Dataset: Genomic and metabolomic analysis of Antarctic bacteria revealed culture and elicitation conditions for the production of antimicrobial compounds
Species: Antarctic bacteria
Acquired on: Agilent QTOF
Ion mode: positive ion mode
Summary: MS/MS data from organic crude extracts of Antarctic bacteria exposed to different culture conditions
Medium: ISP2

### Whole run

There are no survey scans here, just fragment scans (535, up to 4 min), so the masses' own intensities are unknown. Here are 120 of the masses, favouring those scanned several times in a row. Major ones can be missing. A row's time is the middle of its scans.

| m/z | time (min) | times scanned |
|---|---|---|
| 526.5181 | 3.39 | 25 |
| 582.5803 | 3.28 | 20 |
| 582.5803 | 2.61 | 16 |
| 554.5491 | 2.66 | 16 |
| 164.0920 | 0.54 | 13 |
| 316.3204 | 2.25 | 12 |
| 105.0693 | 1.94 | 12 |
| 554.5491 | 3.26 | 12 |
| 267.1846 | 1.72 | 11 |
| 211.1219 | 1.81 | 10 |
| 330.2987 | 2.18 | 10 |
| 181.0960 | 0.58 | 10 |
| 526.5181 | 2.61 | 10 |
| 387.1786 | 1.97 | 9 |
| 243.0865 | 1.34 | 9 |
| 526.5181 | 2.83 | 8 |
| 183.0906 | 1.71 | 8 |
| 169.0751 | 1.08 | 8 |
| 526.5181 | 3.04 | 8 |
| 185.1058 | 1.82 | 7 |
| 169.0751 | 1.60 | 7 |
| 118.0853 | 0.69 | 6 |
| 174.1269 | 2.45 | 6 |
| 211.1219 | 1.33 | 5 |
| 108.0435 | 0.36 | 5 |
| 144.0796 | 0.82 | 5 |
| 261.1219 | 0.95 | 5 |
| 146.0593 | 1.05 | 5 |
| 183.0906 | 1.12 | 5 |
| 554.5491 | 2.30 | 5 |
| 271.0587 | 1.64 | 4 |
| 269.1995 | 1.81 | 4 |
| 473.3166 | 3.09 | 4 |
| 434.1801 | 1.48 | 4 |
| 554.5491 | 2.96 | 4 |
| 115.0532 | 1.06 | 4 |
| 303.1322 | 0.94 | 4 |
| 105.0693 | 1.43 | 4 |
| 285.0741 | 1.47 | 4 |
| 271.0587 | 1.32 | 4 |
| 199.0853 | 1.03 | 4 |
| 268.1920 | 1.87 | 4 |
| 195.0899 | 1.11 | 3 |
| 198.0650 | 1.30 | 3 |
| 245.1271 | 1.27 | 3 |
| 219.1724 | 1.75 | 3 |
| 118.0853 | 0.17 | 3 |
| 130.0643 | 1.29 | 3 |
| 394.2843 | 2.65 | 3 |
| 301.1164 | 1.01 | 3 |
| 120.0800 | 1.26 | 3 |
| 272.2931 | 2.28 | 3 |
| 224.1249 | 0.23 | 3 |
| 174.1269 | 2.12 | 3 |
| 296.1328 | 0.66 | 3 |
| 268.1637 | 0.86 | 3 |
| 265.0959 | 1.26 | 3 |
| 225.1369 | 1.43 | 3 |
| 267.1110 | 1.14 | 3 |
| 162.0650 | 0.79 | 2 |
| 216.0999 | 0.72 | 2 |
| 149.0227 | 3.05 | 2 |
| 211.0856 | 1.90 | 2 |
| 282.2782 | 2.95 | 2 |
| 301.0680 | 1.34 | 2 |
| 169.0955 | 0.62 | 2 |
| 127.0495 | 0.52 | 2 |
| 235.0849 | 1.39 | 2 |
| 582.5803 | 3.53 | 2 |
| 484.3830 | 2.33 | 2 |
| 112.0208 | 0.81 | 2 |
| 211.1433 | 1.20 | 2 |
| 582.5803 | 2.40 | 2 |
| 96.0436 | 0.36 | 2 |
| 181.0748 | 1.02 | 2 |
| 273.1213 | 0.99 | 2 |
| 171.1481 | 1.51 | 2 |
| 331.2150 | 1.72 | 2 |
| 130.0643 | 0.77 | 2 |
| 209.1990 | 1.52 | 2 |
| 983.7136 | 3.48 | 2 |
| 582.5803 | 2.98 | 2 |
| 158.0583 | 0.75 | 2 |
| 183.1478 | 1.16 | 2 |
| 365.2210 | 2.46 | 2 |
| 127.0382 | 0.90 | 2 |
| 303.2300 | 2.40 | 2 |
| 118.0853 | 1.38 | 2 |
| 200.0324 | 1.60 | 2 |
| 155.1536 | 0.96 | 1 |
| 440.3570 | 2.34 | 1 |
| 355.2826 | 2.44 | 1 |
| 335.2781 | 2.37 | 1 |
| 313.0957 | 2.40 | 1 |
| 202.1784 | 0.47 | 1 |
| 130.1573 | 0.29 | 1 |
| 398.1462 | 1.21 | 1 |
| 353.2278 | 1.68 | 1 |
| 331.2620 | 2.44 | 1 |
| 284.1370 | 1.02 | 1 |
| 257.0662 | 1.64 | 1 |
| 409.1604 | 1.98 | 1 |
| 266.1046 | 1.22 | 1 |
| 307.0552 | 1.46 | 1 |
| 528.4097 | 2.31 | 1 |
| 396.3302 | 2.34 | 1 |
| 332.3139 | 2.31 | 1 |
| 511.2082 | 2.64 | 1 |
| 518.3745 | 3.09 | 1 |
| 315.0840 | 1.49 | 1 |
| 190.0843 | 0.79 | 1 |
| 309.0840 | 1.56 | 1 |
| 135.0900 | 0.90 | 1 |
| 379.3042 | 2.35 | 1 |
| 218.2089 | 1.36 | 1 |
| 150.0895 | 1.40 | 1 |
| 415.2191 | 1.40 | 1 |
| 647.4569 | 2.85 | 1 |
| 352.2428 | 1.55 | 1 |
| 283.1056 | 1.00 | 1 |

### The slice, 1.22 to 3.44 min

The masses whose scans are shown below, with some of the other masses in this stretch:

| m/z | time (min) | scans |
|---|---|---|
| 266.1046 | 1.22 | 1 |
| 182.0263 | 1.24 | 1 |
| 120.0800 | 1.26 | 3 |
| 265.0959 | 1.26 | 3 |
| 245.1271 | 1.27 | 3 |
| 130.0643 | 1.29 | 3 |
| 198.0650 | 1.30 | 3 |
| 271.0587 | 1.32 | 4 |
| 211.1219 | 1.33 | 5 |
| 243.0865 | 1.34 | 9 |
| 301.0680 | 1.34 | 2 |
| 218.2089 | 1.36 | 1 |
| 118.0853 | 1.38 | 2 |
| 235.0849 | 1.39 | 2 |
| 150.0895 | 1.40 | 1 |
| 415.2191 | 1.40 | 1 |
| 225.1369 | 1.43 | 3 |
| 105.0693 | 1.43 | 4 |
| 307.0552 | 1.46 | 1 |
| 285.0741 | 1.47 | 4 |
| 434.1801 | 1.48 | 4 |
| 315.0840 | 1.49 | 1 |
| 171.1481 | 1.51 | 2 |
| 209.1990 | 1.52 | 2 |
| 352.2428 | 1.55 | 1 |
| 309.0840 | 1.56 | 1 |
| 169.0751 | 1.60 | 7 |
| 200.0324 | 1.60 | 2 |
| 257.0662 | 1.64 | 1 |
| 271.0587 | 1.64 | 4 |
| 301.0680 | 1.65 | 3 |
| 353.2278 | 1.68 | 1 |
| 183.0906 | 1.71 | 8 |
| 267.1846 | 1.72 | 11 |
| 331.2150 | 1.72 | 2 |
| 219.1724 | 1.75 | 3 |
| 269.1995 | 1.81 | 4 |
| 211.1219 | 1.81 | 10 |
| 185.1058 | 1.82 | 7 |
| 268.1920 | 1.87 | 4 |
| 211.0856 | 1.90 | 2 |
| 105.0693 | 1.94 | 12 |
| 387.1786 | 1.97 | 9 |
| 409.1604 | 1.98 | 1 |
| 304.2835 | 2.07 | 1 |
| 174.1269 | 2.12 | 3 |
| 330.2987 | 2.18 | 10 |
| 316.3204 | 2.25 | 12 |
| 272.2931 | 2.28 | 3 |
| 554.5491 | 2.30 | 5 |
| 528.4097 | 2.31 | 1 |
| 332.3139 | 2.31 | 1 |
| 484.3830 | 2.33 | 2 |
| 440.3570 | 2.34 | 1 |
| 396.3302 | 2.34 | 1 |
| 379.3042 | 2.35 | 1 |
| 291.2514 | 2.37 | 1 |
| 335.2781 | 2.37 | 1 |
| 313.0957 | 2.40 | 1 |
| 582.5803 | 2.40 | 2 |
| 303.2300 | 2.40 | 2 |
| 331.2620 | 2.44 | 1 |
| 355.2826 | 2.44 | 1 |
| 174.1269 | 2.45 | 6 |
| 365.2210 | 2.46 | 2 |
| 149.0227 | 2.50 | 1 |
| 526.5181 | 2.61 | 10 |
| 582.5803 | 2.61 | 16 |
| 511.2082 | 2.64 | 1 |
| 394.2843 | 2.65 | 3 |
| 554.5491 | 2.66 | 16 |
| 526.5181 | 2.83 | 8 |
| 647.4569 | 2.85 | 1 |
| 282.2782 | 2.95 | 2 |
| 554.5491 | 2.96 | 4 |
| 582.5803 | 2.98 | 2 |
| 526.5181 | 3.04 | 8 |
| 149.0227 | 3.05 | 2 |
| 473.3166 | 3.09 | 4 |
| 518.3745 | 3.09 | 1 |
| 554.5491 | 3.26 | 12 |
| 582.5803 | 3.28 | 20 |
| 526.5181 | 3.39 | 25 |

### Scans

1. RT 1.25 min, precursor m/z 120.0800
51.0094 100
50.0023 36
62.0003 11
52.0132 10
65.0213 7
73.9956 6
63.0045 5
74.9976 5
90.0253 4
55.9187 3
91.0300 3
The ion is C8H10N+.
Annotated peaks: 50.0023: C3N+ loss of C5H10

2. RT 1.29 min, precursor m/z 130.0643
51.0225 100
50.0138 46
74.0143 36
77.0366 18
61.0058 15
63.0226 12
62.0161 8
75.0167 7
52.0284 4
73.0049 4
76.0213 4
[M+H]+, C9H7N, c1ccc2ncccc2c1, Quinoline [level 2] Isomers are not excluded. Belongs to Organoheterocyclic compounds / Quinolines and derivatives.
Annotated peaks: 63.0226: C5H3+ loss of C4H5N | 51.0225: C4H3+ loss of C5H5N

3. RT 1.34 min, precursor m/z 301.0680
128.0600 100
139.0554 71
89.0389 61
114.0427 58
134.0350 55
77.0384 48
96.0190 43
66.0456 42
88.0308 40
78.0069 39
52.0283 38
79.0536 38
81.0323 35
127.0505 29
Tentative composition C16H13O6+. A better scan would help confirm this.
Annotated peaks: 139.0554: C11H7+ | 89.0389: C7H5+ | 81.0323: C5H5O+ | 79.0536: C6H7+ | 77.0384: C6H5+

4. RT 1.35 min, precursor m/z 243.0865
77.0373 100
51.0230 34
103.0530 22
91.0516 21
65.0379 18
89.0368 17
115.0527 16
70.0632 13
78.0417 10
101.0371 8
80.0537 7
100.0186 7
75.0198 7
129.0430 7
Tentative: lumichrome (C12H10N4O2, [M+H]+), c1(=O)[nH]c(=O)c2nc3cc(C)c(C)cc3nc2[nH]1, or a close isomer. Belongs to Pteridines and derivatives.
Annotated peaks: 129.0430: C8H5N2+ | 103.0530: C8H7+ | 101.0371: C8H5+ | 89.0368: C7H5+ | 77.0373: C6H5+ | 65.0379: C5H5+ | 51.0230: C4H3+

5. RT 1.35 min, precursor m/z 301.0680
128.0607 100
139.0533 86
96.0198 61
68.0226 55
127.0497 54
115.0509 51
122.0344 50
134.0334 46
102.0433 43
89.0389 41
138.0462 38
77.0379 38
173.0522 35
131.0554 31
The ion is C16H13O6+. A better scan would help confirm this. Much of the strong signal is not assigned to this ion.

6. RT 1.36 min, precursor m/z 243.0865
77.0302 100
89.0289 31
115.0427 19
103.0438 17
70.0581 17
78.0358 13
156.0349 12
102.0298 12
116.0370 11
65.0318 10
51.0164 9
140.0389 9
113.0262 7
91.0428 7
The ion is C12H11N4O2+. A better scan would help confirm this. Much of the strong signal is not assigned to this ion.

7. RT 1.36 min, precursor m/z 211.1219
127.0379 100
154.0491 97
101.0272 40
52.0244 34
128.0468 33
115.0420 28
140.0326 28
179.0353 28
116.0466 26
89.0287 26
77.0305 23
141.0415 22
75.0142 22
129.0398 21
The ion is C14H15N2+. A better scan would help confirm this. Much of the strong signal is not assigned to this ion.

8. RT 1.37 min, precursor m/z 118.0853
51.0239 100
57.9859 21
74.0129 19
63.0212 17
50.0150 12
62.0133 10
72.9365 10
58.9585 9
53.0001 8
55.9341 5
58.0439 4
The ion is C5H12NO2+. A better scan would help confirm this.
Annotated peaks: 51.0239: C4H3+

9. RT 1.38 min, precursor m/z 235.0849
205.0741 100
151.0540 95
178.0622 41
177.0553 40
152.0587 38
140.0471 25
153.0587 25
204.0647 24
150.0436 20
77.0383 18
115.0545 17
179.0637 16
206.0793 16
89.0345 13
The ion is C15H11N2O+. A better scan would help confirm this.
Annotated peaks: 205.0741: C14H9N2+ loss of CH2O | 151.0540: C12H7+ loss of C3H4N2O | 115.0545: C9H7+ | 77.0383: C6H5+

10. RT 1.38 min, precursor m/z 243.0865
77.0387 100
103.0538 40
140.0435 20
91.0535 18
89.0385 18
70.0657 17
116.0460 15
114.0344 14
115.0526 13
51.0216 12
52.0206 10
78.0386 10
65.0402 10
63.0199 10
Likely lumichrome, Cc1cc2nc3[nH]c(=O)[nH]c(=O)c3nc2cc1C (C12H10N4O2, [M+H]+).
Candidates for C12H10N4O2 [M+H]+, with the chance of each: 0.78 lumichrome, Cc1cc2nc3[nH]c(=O)[nH]c(=O)c3nc2cc1C | 0.06 1,6-didiazo-3-phenylhexane-2,5-dione, [N-]=[N+]=CC(=O)CC(C(=O)C=[N+]=[N-])c1ccccc1 | 0.16 not listed
Annotated peaks: 140.0435: C5H6N3O2+ | 116.0460: C3H6N3O2+ | 115.0526: C9H7+ | 103.0538: C8H7+ | 91.0535: C7H7+ | 89.0385: C7H5+ | 77.0387: C6H5+ phenyl | 51.0216: C4H3+

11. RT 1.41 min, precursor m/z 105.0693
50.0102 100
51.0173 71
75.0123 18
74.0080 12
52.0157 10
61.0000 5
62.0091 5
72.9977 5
The ion is C8H9+. Much of the strong signal is not assigned to this ion.

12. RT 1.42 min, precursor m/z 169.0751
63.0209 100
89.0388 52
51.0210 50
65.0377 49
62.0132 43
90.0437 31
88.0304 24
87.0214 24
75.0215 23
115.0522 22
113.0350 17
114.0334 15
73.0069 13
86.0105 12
The ion is C11H9N2+. A better scan would help confirm this. Much of the strong signal is not assigned to this ion.

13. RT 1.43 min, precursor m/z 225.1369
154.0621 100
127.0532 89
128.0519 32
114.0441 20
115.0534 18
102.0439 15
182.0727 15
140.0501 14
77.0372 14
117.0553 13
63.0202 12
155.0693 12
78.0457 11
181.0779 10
The ion is C15H17N2+. A better scan would help confirm this. Much of the strong signal is not assigned to this ion.

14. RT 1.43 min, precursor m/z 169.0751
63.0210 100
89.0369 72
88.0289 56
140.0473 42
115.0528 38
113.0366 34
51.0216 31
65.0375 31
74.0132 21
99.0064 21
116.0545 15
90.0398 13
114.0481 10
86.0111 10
Likely formula C11H8N2 ([M+H]+, ion C11H9N2+). A better scan would help confirm this.
Candidates for C11H8N2 [M+H]+, with the chance of each: 0.18 Norharman, c1ccc2c(c1)[nH]c1cnccc12 | 0.07 C1=Cc2c[nH]c3cccc(c23)C=N1 | 0.75 not listed
Annotated peaks: 115.0528: C9H7+ loss of C2H2N2 | 113.0366: C9H5+ loss of C2H4N2 | 89.0369: C7H5+ loss of C4H4N2 | 65.0375: C5H5+ | 51.0216: C4H3+

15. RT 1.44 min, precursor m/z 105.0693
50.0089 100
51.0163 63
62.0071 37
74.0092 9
The ion is C8H9+. Much of the strong signal is not assigned to this ion.

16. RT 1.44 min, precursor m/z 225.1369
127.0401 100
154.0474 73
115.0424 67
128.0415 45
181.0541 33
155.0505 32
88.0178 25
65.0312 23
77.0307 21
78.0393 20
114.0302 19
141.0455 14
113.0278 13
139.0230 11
The ion is C15H17N2+. A better scan would help confirm this. Much of the strong signal is not assigned to this ion.

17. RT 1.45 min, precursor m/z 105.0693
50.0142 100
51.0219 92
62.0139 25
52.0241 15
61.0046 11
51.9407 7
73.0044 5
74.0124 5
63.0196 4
The ion is C8H9+.
Annotated peaks: 51.0219: C4H3+ loss of C4H6

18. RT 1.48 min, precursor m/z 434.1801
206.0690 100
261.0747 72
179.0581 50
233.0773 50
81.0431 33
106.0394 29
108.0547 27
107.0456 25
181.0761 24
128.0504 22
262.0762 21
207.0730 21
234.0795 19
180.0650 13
No formula scored well. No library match.

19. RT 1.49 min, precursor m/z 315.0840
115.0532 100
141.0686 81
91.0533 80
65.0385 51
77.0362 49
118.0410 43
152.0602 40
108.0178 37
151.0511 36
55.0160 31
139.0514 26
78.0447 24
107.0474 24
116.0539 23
Likely formula C17H14O6 ([M+H]+, ion C17H15O6+).
Annotated peaks: 141.0686: C11H9+ | 115.0532: C9H7+ | 107.0474: C7H7O+ | 91.0533: C7H7+ | 65.0385: C5H5+

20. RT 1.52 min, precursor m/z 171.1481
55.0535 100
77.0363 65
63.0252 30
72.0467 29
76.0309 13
Tentative composition C9H19N2O+. Much of the strong signal is not assigned to this ion.

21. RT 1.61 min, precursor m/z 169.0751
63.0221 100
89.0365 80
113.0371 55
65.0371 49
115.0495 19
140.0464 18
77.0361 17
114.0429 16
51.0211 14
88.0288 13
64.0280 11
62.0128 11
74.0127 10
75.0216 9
Likely formula C11H8N2 ([M+H]+, ion C11H9N2+). A better scan would help confirm this.
Candidates for C11H8N2 [M+H]+, with the chance of each: 0.18 Norharman, c1ccc2c(c1)[nH]c1cnccc12 | 0.07 C1=Cc2c[nH]c3cccc(c23)C=N1 | 0.75 not listed
Annotated peaks: 113.0371: C9H5+ loss of C2H4N2 | 65.0371: C5H5+ | 63.0221: C5H3+ | 51.0211: C4H3+

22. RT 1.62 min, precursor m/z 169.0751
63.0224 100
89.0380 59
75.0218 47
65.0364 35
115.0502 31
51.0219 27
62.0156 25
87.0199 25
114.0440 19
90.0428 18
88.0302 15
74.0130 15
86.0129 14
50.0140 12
Likely formula C11H8N2 ([M+H]+, ion C11H9N2+). A better scan would help confirm this.
Candidates for C11H8N2 [M+H]+, with the chance of each: 0.18 Norharman, c1ccc2c(c1)[nH]c1cnccc12 | 0.07 C1=Cc2c[nH]c3cccc(c23)C=N1 | 0.75 not listed
Annotated peaks: 89.0380: C7H5+ loss of C4H4N2 | 63.0224: C5H3+ | 51.0219: C4H3+

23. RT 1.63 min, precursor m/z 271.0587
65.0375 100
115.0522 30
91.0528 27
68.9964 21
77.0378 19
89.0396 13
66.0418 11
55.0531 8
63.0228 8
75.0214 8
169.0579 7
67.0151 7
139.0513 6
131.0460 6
The ion is C15H11O5+.
Annotated peaks: 91.0528: C7H7+ | 89.0396: C7H5+ | 77.0378: C6H5+ | 68.9964: C3HO2+ | 65.0375: C5H5+ | 63.0228: C5H3+

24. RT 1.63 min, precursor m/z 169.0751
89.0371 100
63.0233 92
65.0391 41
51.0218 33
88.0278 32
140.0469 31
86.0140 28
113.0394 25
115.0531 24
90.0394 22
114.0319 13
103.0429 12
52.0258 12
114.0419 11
[M+H]+ of C11H8N2; best candidate, uncertain: Norharman, c1ccc2c(c1)[nH]c1cnccc12.
Candidates for C11H8N2 [M+H]+, with the chance of each: 0.52 Norharman, c1ccc2c(c1)[nH]c1cnccc12 | 0.04 C1=Cc2c[nH]c3cccc(c23)C=N1 | 0.44 not listed
Annotated peaks: 115.0531: C9H7+ loss of C2H2N2 | 113.0394: C9H5+ loss of C2H4N2 | 89.0371: C7H5+ loss of C4H4N2 | 65.0391: C5H5+ | 63.0233: C5H3+ | 51.0218: C4H3+

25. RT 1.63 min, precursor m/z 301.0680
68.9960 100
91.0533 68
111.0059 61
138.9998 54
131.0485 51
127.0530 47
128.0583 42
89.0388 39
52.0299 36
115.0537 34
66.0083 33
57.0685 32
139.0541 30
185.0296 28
The ion is C16H13O6+. A better scan would help confirm this.
Annotated peaks: 139.0541: C11H7+ | 131.0485: C9H7O+ | 127.0530: C10H7+ | 115.0537: C9H7+ | 111.0059: C5H3O3+ | 91.0533: C7H7+ | 89.0388: C7H5+ | 68.9960: C3HO2+

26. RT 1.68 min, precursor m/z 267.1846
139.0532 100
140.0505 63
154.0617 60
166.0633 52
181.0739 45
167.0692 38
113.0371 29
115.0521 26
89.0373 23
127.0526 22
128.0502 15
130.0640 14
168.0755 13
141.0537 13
Likely calcium adduct ion: CaC14H29NO+.

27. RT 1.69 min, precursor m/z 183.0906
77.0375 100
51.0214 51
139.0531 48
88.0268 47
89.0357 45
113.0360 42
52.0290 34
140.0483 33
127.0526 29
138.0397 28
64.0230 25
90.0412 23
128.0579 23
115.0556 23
The ion is C12H11N2+. A better scan would help confirm this.

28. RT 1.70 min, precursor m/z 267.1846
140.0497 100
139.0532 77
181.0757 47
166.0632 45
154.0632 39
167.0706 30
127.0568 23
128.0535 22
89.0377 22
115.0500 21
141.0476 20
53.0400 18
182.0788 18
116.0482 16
Likely calcium adduct ion: CaC14H29NO+.

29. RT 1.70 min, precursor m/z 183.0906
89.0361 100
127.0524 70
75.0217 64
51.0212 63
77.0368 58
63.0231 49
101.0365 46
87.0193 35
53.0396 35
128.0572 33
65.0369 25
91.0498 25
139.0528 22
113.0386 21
Likely formula C12H10N2 ([M+H]+, ion C12H11N2+).
Candidates for C12H10N2 [M+H]+, with the chance of each: 0.07 5,10-dihydrophenazine, c1ccc2c(c1)Nc1ccccc1N2 | 0.05 9H-carbazol-3-amine, Nc1ccc2[nH]c3ccccc3c2c1 | 0.88 not listed
Annotated peaks: 139.0528: C11H7+ loss of CH4N2 | 127.0524: C10H7+ loss of C2H4N2 | 113.0386: C9H5+ loss of C3H6N2 | 77.0368: C6H5+ | 65.0369: C5H5+ | 63.0231: C5H3+ | 53.0396: C4H5+ | 51.0212: C4H3+

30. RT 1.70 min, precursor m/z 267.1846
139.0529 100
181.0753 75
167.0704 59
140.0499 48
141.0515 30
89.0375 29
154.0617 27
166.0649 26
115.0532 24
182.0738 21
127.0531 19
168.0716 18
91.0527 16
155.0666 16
Likely calcium adduct ion: CaC14H29NO+.

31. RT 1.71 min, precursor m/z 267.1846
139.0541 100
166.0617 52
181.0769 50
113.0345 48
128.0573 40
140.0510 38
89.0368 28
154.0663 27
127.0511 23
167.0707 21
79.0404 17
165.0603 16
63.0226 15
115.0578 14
Likely calcium adduct ion: CaC14H29NO+.

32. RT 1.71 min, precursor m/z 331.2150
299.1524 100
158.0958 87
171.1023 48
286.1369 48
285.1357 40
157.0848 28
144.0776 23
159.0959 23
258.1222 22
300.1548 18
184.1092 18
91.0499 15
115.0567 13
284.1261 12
Tentative composition C23H27N2+. A better scan would help confirm this. Much of the strong signal is not assigned to this ion.

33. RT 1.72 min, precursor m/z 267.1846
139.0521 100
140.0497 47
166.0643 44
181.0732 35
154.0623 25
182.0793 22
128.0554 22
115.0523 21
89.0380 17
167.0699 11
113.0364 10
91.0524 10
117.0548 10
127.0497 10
Likely calcium adduct ion: CaC14H29NO+.

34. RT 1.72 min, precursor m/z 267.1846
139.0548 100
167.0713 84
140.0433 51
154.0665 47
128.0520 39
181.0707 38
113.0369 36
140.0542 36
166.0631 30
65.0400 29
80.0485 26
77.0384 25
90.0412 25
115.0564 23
Likely calcium adduct ion: CaC14H29NO+.

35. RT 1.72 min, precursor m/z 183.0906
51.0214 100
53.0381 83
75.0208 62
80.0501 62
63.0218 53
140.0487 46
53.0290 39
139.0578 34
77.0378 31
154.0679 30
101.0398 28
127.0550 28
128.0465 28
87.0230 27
Likely formula C12H10N2 ([M+H]+, ion C12H11N2+).
Candidates for C12H10N2 [M+H]+, with the chance of each: 0.12 5,10-dihydrophenazine, c1ccc2c(c1)Nc1ccccc1N2 | 0.88 not listed
Annotated peaks: 140.0487: C10H6N+ loss of C2H5N | 127.0550: C10H7+ loss of C2H4N2 | 101.0398: C8H5+ loss of C4H6N2 | 80.0501: C5H6N+ | 77.0378: C6H5+ | 63.0218: C5H3+ | 53.0381: C4H5+ | 51.0214: C4H3+

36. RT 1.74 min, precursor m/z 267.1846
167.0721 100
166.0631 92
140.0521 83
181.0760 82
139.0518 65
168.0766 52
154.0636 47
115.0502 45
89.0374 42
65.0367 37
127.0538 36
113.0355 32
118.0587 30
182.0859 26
Likely calcium adduct ion: CaC14H29NO+.

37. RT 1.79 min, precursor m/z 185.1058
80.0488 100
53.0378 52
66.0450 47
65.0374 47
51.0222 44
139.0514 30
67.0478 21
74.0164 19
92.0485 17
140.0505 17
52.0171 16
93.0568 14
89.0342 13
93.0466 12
Likely formula C12H12N2 ([M+H]+, ion C12H13N2+).
Annotated peaks: 140.0505: C10H6N+ loss of C2H7N | 92.0485: C6H6N+ loss of C6H7N | 80.0488: C5H6N+ | 65.0374: C5H5+ | 53.0378: C4H5+ | 52.0171: C3H2N+ | 51.0222: C4H3+

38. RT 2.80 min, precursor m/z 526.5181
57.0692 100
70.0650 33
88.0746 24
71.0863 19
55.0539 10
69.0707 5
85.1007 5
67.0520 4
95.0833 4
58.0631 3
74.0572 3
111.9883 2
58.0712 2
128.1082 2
The ion is C33H68NO3+.
Annotated peaks: 85.1007: C6H13+ | 71.0863: C5H11+ | 69.0707: C5H9+ | 57.0692: C4H9+ | 55.0539: C4H7+

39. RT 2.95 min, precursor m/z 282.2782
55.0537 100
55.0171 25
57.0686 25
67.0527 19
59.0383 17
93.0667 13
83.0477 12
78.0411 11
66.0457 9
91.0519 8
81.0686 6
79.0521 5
The ion is C18H36NO+. Class: Fatty Acyls. Possibly formed in the source.
Annotated peaks: 83.0477: C5H7O+ | 81.0686: C6H9+ | 67.0527: C5H7+ | 57.0686: C4H9+ | 55.0537: C4H7+ | 55.0171: C3H3O+

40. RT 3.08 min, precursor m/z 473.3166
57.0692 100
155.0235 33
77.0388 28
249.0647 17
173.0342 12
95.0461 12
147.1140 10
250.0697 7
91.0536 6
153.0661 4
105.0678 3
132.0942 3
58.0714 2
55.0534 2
The ion is C29H46O3P+. Class: Benzene and substituted derivatives.
Annotated peaks: 249.0647: C13H14O3P+ | 173.0342: C7H10O3P+ | 91.0536: C7H7+ | 77.0388: C6H5+ | 57.0692: C4H9+

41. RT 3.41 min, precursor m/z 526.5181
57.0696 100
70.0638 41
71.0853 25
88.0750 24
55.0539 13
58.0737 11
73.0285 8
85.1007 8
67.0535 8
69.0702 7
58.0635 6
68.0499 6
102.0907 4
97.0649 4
The ion is C33H68NO3+.
Annotated peaks: 97.0649: C6H9O+ | 85.1007: C6H13+ | 73.0285: C3H5O2+ | 71.0853: C5H11+ | 69.0702: C5H9+ | 67.0535: C5H7+ | 57.0696: C4H9+ | 55.0539: C4H7+

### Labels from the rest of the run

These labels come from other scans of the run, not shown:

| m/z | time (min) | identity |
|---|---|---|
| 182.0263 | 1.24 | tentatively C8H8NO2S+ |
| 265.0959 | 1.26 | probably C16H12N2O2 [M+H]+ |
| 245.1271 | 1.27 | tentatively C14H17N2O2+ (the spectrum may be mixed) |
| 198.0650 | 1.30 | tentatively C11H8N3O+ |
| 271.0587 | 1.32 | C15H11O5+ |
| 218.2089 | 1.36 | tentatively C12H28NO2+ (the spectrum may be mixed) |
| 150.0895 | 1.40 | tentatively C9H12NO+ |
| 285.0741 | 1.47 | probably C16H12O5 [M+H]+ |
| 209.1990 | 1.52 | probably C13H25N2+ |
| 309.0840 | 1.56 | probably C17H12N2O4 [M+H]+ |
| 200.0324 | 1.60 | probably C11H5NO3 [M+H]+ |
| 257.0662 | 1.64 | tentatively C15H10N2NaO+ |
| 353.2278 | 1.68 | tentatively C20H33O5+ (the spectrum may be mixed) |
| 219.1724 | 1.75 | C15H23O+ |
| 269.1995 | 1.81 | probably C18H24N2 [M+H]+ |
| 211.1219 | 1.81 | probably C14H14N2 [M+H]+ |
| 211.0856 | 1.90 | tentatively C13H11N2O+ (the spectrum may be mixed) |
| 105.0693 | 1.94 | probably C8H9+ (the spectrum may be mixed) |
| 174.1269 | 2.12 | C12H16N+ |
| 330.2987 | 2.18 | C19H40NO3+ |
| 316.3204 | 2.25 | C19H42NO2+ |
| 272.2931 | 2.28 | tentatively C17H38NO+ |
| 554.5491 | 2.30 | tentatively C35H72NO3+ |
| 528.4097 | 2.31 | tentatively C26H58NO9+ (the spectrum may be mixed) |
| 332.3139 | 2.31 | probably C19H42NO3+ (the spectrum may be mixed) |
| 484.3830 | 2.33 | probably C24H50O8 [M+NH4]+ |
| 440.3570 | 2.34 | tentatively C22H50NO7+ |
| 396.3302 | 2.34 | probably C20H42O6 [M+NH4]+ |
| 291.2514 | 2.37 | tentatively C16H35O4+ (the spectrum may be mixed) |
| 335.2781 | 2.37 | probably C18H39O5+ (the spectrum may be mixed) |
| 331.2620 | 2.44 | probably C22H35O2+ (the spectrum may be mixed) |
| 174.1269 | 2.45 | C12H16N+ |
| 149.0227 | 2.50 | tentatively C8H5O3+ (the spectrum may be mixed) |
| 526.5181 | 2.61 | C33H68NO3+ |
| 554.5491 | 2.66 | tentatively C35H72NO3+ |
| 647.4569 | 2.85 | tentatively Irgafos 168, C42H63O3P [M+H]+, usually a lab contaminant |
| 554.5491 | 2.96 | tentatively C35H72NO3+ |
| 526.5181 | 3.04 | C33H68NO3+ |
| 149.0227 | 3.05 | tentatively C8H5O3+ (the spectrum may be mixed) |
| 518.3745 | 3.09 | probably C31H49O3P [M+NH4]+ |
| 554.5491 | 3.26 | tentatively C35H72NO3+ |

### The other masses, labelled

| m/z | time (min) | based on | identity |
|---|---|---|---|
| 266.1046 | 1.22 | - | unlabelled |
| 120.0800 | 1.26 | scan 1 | C8H10N+ |
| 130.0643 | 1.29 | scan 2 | putatively Quinoline, C9H7N [M+H]+ |
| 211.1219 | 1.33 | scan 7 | probably C14H15N2+ (the spectrum may be mixed) |
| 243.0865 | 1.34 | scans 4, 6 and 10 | likely lumichrome, C12H10N4O2 [M+H]+ |
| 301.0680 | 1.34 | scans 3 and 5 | tentatively C16H13O6+ |
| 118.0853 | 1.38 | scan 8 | probably C5H12NO2+ |
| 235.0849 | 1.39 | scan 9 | probably C15H11N2O+ |
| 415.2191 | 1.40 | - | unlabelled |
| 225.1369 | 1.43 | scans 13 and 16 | probably C15H17N2+ (the spectrum may be mixed) |
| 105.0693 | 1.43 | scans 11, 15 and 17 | probably C8H9+ (the spectrum may be mixed) |
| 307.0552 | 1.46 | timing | probably [M+Na]+ of the molecule that gives 285.0741 (C16H12O5) |
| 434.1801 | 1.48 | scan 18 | unlabelled |
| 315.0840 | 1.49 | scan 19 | probably C17H14O6 [M+H]+ |
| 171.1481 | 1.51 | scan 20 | tentatively C9H19N2O+ (the spectrum may be mixed) |
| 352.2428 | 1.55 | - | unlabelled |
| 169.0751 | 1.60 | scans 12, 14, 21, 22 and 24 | tentatively Norharman, C11H8N2 [M+H]+ |
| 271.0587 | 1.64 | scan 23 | C15H11O5+ |
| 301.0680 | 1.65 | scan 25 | probably C16H13O6+ |
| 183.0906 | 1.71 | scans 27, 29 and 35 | probably C12H10N2 [M+H]+ |
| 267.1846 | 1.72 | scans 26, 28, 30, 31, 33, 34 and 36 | probably a calcium adduct ion |
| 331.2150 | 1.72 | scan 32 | tentatively C23H27N2+ (the spectrum may be mixed) |
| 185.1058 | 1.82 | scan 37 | probably C12H12N2 [M+H]+ |
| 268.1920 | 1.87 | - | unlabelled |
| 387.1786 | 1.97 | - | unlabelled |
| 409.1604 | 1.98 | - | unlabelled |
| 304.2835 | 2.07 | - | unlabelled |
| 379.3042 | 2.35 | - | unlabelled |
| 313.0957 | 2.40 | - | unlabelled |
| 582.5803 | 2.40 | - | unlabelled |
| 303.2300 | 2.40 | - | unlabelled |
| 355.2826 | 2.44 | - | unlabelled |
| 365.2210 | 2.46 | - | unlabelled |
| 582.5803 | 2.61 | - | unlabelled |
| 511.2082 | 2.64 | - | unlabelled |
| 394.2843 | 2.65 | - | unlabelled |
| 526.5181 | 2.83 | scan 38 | C33H68NO3+ |
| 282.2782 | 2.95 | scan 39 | C18H36NO+ |
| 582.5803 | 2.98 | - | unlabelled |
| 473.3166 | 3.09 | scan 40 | C29H46O3P+ |
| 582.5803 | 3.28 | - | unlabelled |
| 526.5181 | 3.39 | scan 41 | C33H68NO3+ |

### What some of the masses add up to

- At 1.47 min, 2 masses probably come from one molecule, C16H12O5: 285.0741 [M+H]+ and 307.0552 [M+Na]+.